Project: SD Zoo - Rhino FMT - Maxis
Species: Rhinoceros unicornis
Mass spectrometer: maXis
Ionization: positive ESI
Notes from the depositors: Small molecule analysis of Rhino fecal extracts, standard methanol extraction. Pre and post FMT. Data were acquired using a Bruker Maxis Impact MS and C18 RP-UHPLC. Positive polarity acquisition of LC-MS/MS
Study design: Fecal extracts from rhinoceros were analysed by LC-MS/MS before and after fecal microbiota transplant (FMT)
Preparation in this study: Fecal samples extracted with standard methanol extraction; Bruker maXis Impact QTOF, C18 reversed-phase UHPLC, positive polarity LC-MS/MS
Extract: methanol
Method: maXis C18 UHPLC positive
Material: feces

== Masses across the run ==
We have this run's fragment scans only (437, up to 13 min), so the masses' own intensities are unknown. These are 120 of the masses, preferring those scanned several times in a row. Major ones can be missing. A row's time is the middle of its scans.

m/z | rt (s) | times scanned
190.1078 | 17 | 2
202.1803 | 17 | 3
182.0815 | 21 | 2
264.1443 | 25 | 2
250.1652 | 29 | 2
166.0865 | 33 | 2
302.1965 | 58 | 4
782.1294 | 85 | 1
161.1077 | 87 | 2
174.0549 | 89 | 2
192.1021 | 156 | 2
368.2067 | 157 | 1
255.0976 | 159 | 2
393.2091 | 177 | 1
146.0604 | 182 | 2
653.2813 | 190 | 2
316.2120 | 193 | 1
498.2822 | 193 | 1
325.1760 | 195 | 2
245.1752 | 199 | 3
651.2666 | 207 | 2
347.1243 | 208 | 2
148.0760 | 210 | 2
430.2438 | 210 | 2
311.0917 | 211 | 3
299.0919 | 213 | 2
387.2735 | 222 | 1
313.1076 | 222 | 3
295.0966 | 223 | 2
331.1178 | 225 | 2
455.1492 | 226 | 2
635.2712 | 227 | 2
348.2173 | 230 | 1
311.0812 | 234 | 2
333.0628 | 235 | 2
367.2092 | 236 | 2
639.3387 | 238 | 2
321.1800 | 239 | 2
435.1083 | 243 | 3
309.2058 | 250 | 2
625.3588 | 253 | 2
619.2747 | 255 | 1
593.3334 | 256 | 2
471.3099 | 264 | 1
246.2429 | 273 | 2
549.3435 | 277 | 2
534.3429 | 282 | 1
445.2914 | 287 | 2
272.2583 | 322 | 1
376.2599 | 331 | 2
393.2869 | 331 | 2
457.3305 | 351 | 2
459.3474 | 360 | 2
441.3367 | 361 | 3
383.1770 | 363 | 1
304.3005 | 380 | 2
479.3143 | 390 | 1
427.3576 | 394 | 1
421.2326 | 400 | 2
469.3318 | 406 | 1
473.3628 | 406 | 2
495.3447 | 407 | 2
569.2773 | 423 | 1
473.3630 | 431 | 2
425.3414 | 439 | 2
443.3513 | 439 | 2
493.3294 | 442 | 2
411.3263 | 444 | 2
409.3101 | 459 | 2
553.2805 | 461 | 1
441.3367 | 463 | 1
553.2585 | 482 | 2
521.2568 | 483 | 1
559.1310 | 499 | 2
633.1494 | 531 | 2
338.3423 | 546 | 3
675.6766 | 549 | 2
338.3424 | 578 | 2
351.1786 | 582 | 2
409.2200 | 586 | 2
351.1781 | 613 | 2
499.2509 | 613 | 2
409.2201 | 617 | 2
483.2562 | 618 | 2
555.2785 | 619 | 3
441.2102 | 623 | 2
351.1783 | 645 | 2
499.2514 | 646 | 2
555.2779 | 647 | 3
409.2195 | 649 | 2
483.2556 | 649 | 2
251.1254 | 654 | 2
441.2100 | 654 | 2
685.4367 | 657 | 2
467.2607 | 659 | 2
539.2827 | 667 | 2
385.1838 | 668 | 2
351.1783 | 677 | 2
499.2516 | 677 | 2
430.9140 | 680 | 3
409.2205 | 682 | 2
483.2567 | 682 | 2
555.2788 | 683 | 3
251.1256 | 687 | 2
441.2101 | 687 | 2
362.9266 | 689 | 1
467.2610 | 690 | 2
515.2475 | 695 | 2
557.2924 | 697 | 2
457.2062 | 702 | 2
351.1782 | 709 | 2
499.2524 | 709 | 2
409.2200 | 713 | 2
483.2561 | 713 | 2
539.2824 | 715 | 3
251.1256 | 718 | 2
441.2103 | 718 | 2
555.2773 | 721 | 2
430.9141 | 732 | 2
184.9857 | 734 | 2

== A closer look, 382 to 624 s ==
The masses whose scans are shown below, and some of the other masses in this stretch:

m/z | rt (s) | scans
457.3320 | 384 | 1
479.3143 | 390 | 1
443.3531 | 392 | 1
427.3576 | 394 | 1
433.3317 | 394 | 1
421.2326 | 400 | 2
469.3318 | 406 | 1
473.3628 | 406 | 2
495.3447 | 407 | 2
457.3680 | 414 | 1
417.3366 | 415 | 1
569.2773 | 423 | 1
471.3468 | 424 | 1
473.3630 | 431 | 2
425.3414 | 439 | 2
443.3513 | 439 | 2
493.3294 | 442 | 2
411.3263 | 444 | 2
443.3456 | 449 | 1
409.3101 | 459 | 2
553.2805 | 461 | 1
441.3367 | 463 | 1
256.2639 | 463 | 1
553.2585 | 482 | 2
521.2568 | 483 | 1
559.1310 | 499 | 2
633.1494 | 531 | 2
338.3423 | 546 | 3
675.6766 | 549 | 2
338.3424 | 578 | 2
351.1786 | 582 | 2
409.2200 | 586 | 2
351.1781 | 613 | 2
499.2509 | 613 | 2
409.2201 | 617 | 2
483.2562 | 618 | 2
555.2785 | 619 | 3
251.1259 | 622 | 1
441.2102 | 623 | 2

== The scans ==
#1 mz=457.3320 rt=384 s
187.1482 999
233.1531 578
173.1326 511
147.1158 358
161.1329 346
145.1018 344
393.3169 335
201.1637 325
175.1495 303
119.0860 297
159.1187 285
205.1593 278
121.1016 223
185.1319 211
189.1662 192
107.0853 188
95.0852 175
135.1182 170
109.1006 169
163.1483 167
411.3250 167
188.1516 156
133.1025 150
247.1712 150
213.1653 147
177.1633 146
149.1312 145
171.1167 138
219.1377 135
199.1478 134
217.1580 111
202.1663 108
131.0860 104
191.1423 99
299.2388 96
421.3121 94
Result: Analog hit: Platanic acid | CC(=O)C1CCC2(C(=O)O)CCC3(C)C(CCC4C5(C)CCC(O)C(C)(C)C5CCC43C)C12 | [M+H]+ | delta -2.0157 | -H2. (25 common, 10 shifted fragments) Formula C29H44O4, [M+H]+. Reads as two fewer hydrogens (one more ring or double bond). The formula is firmer than the structure.
Peaks:
421.3121: C29H41O2+ (2 H2O lost)
411.3250: C28H43O2+ (CH2O2 lost)
393.3169: C28H41O+ (CH2O2 + H2O lost)
233.1531: C15H21O2+
219.1377: C14H19O2+
205.1593: C14H21O+
201.1637: C15H21+
199.1478: C15H19+
187.1482: C14H19+
185.1319: C14H17+
177.1633: C13H21+
173.1326: C13H17+
171.1167: C13H15+
163.1483: C12H19+
161.1329: C12H17+
145.1018: C11H13+
131.0860: C10H11+
121.1016: C9H13+
119.0860: C9H11+
109.1006: C8H13+
107.0853: C8H11+
95.0852: C7H11+

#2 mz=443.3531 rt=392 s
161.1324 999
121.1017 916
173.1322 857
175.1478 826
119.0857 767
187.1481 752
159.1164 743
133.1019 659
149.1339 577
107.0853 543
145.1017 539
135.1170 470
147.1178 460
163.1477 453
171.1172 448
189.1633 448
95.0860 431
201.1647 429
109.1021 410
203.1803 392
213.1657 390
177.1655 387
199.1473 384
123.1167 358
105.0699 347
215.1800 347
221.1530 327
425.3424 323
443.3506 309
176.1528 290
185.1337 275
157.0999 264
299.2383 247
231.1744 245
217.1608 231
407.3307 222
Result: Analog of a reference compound (C=C(C)C1CCC2(C(=O)O)CCC3(C)C(CCC4C5(C)CCC(=O)C(C)(C)C5C(O)CC43C)C12); mass difference -27.9949, -CO. 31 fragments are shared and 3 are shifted. Ion C29H47O3+, neutral C29H46O3. The scaffold is a hypothesis.
Peaks:
443.3506: C29H47O3+ (precursor)
425.3424: C29H45O2+ (H2O lost)
407.3307: C29H43O+ (2 H2O lost)
231.1744: C16H23O+
215.1800: C16H23+
203.1803: C15H23+
201.1647: C15H21+
189.1633: C14H21+
187.1481: C14H19+
185.1337: C14H17+
175.1478: C13H19+
173.1322: C13H17+
171.1172: C13H15+
163.1477: C12H19+
161.1324: C12H17+
159.1164: C12H15+
147.1178: C11H15+
145.1017: C11H13+
135.1170: C10H15+
133.1019: C10H13+
123.1167: C9H15+
121.1017: C9H13+
119.0857: C9H11+
109.1021: C8H13+
107.0853: C8H11+
105.0699: C8H9+
95.0860: C7H11+

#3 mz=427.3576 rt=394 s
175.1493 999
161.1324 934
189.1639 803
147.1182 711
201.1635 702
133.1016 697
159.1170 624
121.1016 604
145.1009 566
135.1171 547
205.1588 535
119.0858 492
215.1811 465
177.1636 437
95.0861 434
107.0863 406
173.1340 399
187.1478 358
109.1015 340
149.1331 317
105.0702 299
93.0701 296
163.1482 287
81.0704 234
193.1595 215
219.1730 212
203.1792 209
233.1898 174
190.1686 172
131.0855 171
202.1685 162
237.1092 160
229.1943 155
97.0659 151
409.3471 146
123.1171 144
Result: The ion is C29H47O2+.
Peaks:
409.3471: C29H45O+ (H2O lost)
233.1898: C16H25O+
205.1588: C14H21O+
203.1792: C15H23+
201.1635: C15H21+
193.1595: C13H21O+
189.1639: C14H21+
187.1478: C14H19+
177.1636: C13H21+
175.1493: C13H19+
163.1482: C12H19+
161.1324: C12H17+
159.1170: C12H15+
149.1331: C11H17+
145.1009: C11H13+
135.1171: C10H15+
133.1016: C10H13+
131.0855: C10H11+
123.1171: C9H15+
121.1016: C9H13+
119.0858: C9H11+
109.1015: C8H13+
107.0863: C8H11+
105.0702: C8H9+
97.0659: C6H9O+
95.0861: C7H11+
93.0701: C7H9+
81.0704: C6H9+

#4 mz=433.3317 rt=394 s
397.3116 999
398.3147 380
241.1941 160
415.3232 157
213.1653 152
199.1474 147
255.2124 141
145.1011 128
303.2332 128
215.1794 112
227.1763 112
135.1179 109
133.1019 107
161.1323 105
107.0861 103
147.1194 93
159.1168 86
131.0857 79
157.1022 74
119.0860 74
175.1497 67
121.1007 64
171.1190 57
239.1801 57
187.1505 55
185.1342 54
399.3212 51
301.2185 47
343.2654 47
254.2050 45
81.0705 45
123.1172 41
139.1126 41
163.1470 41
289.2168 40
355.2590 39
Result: [M+H-H2O]+ of trihydroxycholestanoic acid (C27H46O5); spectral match. CC(CCCC(C)C1CCC2C3C(O)CC4CC(O)CCC4(C)C3CC(O)C12C)C(=O)O.
Peaks:
397.3116: C27H41O2+ (2 H2O lost)
303.2332: C20H31O2+
289.2168: C19H29O2+
215.1794: C16H23+
161.1323: C12H17+
159.1168: C12H15+
157.1022: C12H13+
145.1011: C11H13+
135.1179: C10H15+
133.1019: C10H13+
131.0857: C10H11+
123.1172: C9H15+
121.1007: C9H13+
119.0860: C9H11+
107.0861: C8H11+

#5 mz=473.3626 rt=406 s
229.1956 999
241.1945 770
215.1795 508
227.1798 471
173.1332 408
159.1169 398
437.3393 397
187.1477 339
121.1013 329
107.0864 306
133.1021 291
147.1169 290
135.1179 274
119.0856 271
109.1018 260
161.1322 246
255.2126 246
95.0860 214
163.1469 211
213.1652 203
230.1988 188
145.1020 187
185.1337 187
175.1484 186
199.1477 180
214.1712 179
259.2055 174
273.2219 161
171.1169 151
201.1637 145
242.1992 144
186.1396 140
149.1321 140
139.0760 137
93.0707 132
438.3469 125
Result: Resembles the [M+H]+ spectrum of Eburicoic acid (C=C(CCC(C(=O)O)C1CCC2(C)C3=C(CCC12C)C1(C)CCC(O)C(C)(C)C1CC3)C(C)C, m/z 471.3833); the precursor differs by +O -CH2. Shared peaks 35, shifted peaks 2. That gives C30H48O4 ([M+H]+). The link is tentative.
Peaks:
273.2219: C19H29O+
259.2055: C18H27O+
241.1945: C18H25+
229.1956: C17H25+
227.1798: C17H23+
215.1795: C16H23+
214.1712: C16H22+•
201.1637: C15H21+
199.1477: C15H19+
187.1477: C14H19+
186.1396: C14H18+•
185.1337: C14H17+
175.1484: C13H19+
173.1332: C13H17+
171.1169: C13H15+
161.1322: C12H17+
159.1169: C12H15+
149.1321: C11H17+
147.1169: C11H15+
145.1020: C11H13+
135.1179: C10H15+
133.1021: C10H13+
121.1013: C9H13+
119.0856: C9H11+
109.1018: C8H13+
107.0864: C8H11+
95.0860: C7H11+
93.0707: C7H9+

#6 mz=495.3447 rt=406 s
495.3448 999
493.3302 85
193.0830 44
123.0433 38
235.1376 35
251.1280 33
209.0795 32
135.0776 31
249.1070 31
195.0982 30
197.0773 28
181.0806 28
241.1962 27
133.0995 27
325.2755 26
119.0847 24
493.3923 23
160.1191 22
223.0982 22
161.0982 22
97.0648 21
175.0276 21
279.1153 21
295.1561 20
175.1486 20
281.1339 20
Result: Comes out with scan 5, and the two masses fit one molecule, C30H48O4, as [M+H]+ there and [M+Na]+ here. That would make the ion C30H48NaO4+.

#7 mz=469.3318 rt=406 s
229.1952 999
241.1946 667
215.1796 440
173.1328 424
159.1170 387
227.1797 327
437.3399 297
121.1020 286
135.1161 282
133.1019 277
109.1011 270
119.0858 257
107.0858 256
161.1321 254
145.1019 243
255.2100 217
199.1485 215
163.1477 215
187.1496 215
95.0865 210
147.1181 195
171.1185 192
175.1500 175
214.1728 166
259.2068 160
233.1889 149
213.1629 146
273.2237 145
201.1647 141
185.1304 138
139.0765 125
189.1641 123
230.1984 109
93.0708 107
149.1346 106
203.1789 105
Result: The ion is C30H45O4+.
Peaks:
259.2068: C18H27O+
255.2100: C19H27+
241.1946: C18H25+
229.1952: C17H25+
227.1797: C17H23+
215.1796: C16H23+
214.1728: C16H22+•
203.1789: C15H23+
201.1647: C15H21+
199.1485: C15H19+
189.1641: C14H21+
173.1328: C13H17+
163.1477: C12H19+
161.1321: C12H17+
159.1170: C12H15+
145.1019: C11H13+
139.0765: C8H11O2+
135.1161: C10H15+
133.1019: C10H13+
121.1020: C9H13+
119.0858: C9H11+
109.1011: C8H13+
107.0858: C8H11+
95.0865: C7H11+
93.0708: C7H9+

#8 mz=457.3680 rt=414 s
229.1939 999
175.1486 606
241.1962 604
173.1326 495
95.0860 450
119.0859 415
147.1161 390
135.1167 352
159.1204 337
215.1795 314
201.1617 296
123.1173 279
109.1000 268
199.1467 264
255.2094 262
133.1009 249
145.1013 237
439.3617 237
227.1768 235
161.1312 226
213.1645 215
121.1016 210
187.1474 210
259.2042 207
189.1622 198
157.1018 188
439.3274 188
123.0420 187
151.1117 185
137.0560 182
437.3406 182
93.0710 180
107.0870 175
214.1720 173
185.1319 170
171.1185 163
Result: C30H49O3+; most likely C30H48O3 as [M+H]+. No structure assigned.
Peaks:
241.1962: C18H25+
215.1795: C16H23+
214.1720: C16H22+•
213.1645: C16H21+
187.1474: C14H19+
185.1319: C14H17+
175.1486: C13H19+
173.1326: C13H17+
157.1018: C12H13+
151.1117: C10H15O+
147.1161: C11H15+
145.1013: C11H13+
135.1167: C10H15+
133.1009: C10H13+
123.1173: C9H15+
121.1016: C9H13+
119.0859: C9H11+
95.0860: C7H11+

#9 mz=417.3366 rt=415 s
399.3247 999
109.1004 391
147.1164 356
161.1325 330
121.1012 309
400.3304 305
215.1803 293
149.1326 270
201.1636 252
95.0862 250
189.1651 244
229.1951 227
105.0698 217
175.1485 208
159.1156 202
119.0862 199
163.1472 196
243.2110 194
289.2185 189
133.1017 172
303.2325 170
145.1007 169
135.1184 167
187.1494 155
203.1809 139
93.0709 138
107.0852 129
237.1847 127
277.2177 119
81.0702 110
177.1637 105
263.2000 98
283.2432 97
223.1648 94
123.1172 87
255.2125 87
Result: The ion is C27H45O3+. Likely class: Steroids and steroid derivatives.
Peaks:
399.3247: C27H43O2+ (H2O lost)
303.2325: C20H31O2+
283.2432: C21H31+
277.2177: C18H29O2+
263.2000: C17H27O2+
243.2110: C18H27+
237.1847: C15H25O2+
229.1951: C17H25+
215.1803: C16H23+
201.1636: C15H21+
177.1637: C13H21+
175.1485: C13H19+
161.1325: C12H17+
149.1326: C11H17+
147.1164: C11H15+
145.1007: C11H13+
133.1017: C10H13+
123.1172: C9H15+
121.1012: C9H13+
119.0862: C9H11+
109.1004: C8H13+
107.0852: C8H11+
105.0698: C8H9+
95.0862: C7H11+
93.0709: C7H9+
81.0702: C6H9+

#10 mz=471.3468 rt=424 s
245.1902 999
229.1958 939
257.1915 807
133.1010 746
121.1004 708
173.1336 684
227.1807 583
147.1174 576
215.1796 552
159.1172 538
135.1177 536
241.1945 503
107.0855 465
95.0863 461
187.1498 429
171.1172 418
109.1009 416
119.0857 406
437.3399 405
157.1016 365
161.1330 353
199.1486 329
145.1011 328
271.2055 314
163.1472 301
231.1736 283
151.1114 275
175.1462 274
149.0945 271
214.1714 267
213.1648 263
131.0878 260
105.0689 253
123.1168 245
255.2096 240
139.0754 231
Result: The ion is C30H47O4+. Likely class: Prenol lipids.
Peaks:
271.2055: C19H27O+
245.1902: C17H25O+
241.1945: C18H25+
229.1958: C17H25+
227.1807: C17H23+
215.1796: C16H23+
214.1714: C16H22+•
213.1648: C16H21+
199.1486: C15H19+
173.1336: C13H17+
171.1172: C13H15+
161.1330: C12H17+
159.1172: C12H15+
157.1016: C12H13+
151.1114: C10H15O+
147.1174: C11H15+
145.1011: C11H13+
139.0754: C8H11O2+
135.1177: C10H15+
133.1010: C10H13+
123.1168: C9H15+
121.1004: C9H13+
119.0857: C9H11+
109.1009: C8H13+
107.0855: C8H11+
95.0863: C7H11+

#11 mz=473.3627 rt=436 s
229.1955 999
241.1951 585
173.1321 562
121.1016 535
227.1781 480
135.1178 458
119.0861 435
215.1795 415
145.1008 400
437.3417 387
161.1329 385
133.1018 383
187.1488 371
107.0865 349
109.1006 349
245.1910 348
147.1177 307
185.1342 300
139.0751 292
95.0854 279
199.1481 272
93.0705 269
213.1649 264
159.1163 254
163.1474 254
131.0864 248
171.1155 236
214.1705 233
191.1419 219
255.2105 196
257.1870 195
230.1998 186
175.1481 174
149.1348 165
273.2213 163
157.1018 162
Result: Level 3: related to the [M+H]+ ion of Eburicoic acid, C=C(CCC(C(=O)O)C1CCC2(C)C3=C(CCC12C)C1(C)CCC(O)C(C)(C)C1CC3)C(C)C, with +O -CH2 (+1.9793 Da). 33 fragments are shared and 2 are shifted. That gives C30H48O4 ([M+H]+). The formula is firmer than the structure.
Peaks:
273.2213: C19H29O+
255.2105: C19H27+
241.1951: C18H25+
229.1955: C17H25+
215.1795: C16H23+
213.1649: C16H21+
199.1481: C15H19+
187.1488: C14H19+
175.1481: C13H19+
173.1321: C13H17+
163.1474: C12H19+
161.1329: C12H17+
159.1163: C12H15+
157.1018: C12H13+
147.1177: C11H15+
145.1008: C11H13+
135.1178: C10H15+
133.1018: C10H13+
131.0864: C10H11+
121.1016: C9H13+
119.0861: C9H11+
109.1006: C8H13+
107.0865: C8H11+
95.0854: C7H11+
93.0705: C7H9+

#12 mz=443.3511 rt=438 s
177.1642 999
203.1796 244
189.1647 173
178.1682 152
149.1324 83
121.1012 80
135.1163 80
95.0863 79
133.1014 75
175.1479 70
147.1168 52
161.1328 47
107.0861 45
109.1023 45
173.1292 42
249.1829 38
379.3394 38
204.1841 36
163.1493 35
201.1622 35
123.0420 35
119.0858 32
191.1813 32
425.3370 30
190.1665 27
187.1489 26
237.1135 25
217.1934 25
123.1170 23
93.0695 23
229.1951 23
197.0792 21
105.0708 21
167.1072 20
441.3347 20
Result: C29H47O3+; most likely C29H46O3 as [M+H]+. No structure assigned.
Peaks:
203.1796: C15H23+
189.1647: C14H21+
177.1642: C13H21+
175.1479: C13H19+
161.1328: C12H17+
149.1324: C11H17+
147.1168: C11H15+
135.1163: C10H15+
133.1014: C10H13+
121.1012: C9H13+
109.1023: C8H13+
107.0861: C8H11+
95.0863: C7H11+

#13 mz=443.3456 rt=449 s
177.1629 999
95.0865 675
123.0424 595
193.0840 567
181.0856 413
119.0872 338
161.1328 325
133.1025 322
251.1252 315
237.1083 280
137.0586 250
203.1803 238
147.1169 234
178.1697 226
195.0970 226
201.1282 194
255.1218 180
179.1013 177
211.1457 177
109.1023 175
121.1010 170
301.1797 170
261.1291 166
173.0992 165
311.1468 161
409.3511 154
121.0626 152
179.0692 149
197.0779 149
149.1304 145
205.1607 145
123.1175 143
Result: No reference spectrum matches. No confident formula. Fragments with one fitting formula: 161.1328 C12H17+, 147.1169 C11H15+, 123.1175 C9H15+, 121.1010 C9H13+.

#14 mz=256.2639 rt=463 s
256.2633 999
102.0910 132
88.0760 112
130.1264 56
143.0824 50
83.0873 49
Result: C16H34NO+; most likely C16H33NO as [M+H]+. No structure assigned.
Peaks:
256.2633: C16H34NO+ (precursor)
102.0910: C5H12NO+
88.0760: C4H10NO+
Ranked candidates for C16H33NO [M+H]+:
Palmitamide, CCCCCCCCCCCCCCCC(N)=O 0.34
not listed 0.66

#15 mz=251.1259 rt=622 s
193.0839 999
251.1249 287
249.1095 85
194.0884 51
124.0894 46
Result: The ion is C12H20NaO4+.
Peaks:
251.1249: C12H20NaO4+ (precursor)
193.0839: C9H14NaO3+ (C3H6O lost)

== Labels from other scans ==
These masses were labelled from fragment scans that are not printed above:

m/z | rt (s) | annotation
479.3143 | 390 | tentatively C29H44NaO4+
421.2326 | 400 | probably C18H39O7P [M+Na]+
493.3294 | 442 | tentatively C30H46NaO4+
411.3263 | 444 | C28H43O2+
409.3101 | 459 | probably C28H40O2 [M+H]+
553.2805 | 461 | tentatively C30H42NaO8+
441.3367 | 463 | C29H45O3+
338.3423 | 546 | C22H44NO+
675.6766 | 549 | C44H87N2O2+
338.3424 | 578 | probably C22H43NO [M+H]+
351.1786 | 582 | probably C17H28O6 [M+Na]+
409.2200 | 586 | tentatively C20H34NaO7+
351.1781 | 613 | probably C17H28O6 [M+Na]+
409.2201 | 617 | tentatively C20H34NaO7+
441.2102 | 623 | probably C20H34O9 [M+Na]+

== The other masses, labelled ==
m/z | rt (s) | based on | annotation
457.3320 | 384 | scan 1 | probably C29H44O4 [M+H]+
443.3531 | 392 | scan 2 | C29H47O3+
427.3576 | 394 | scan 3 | C29H47O2+
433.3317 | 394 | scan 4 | putatively trihydroxycholestanoic acid, C27H46O5 [M+H-H2O]+
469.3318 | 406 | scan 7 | C30H45O4+
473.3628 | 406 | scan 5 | probably C30H48O4 [M+H]+
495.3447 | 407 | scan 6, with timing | probably [M+Na]+ of the molecule that gives 473.3628 (C30H48O4)
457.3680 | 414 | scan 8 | probably C30H48O3 [M+H]+
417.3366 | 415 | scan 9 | C27H45O3+
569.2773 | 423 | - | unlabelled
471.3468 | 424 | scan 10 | C30H47O4+
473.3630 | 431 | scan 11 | probably C30H48O4 [M+H]+
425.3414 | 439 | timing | probably [M+H-H2O]+ of the molecule that gives 443.3513 (C29H46O3)
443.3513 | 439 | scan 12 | probably C29H46O3 [M+H]+
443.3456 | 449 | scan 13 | unlabelled
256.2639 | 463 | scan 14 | probably C16H33NO [M+H]+
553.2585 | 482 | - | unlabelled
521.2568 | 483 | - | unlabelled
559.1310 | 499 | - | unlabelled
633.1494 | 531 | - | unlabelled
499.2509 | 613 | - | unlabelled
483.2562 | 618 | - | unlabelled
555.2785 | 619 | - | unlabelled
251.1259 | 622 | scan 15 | C12H20NaO4+

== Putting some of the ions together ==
- At 406 s, 2 masses probably come from one molecule, C30H48O4: 473.3628 [M+H]+ and 495.3447 [M+Na]+.
- At 439 s, 2 masses probably come from one molecule, C29H46O3: 443.3513 [M+H]+ and 425.3414 [M+H-H2O]+.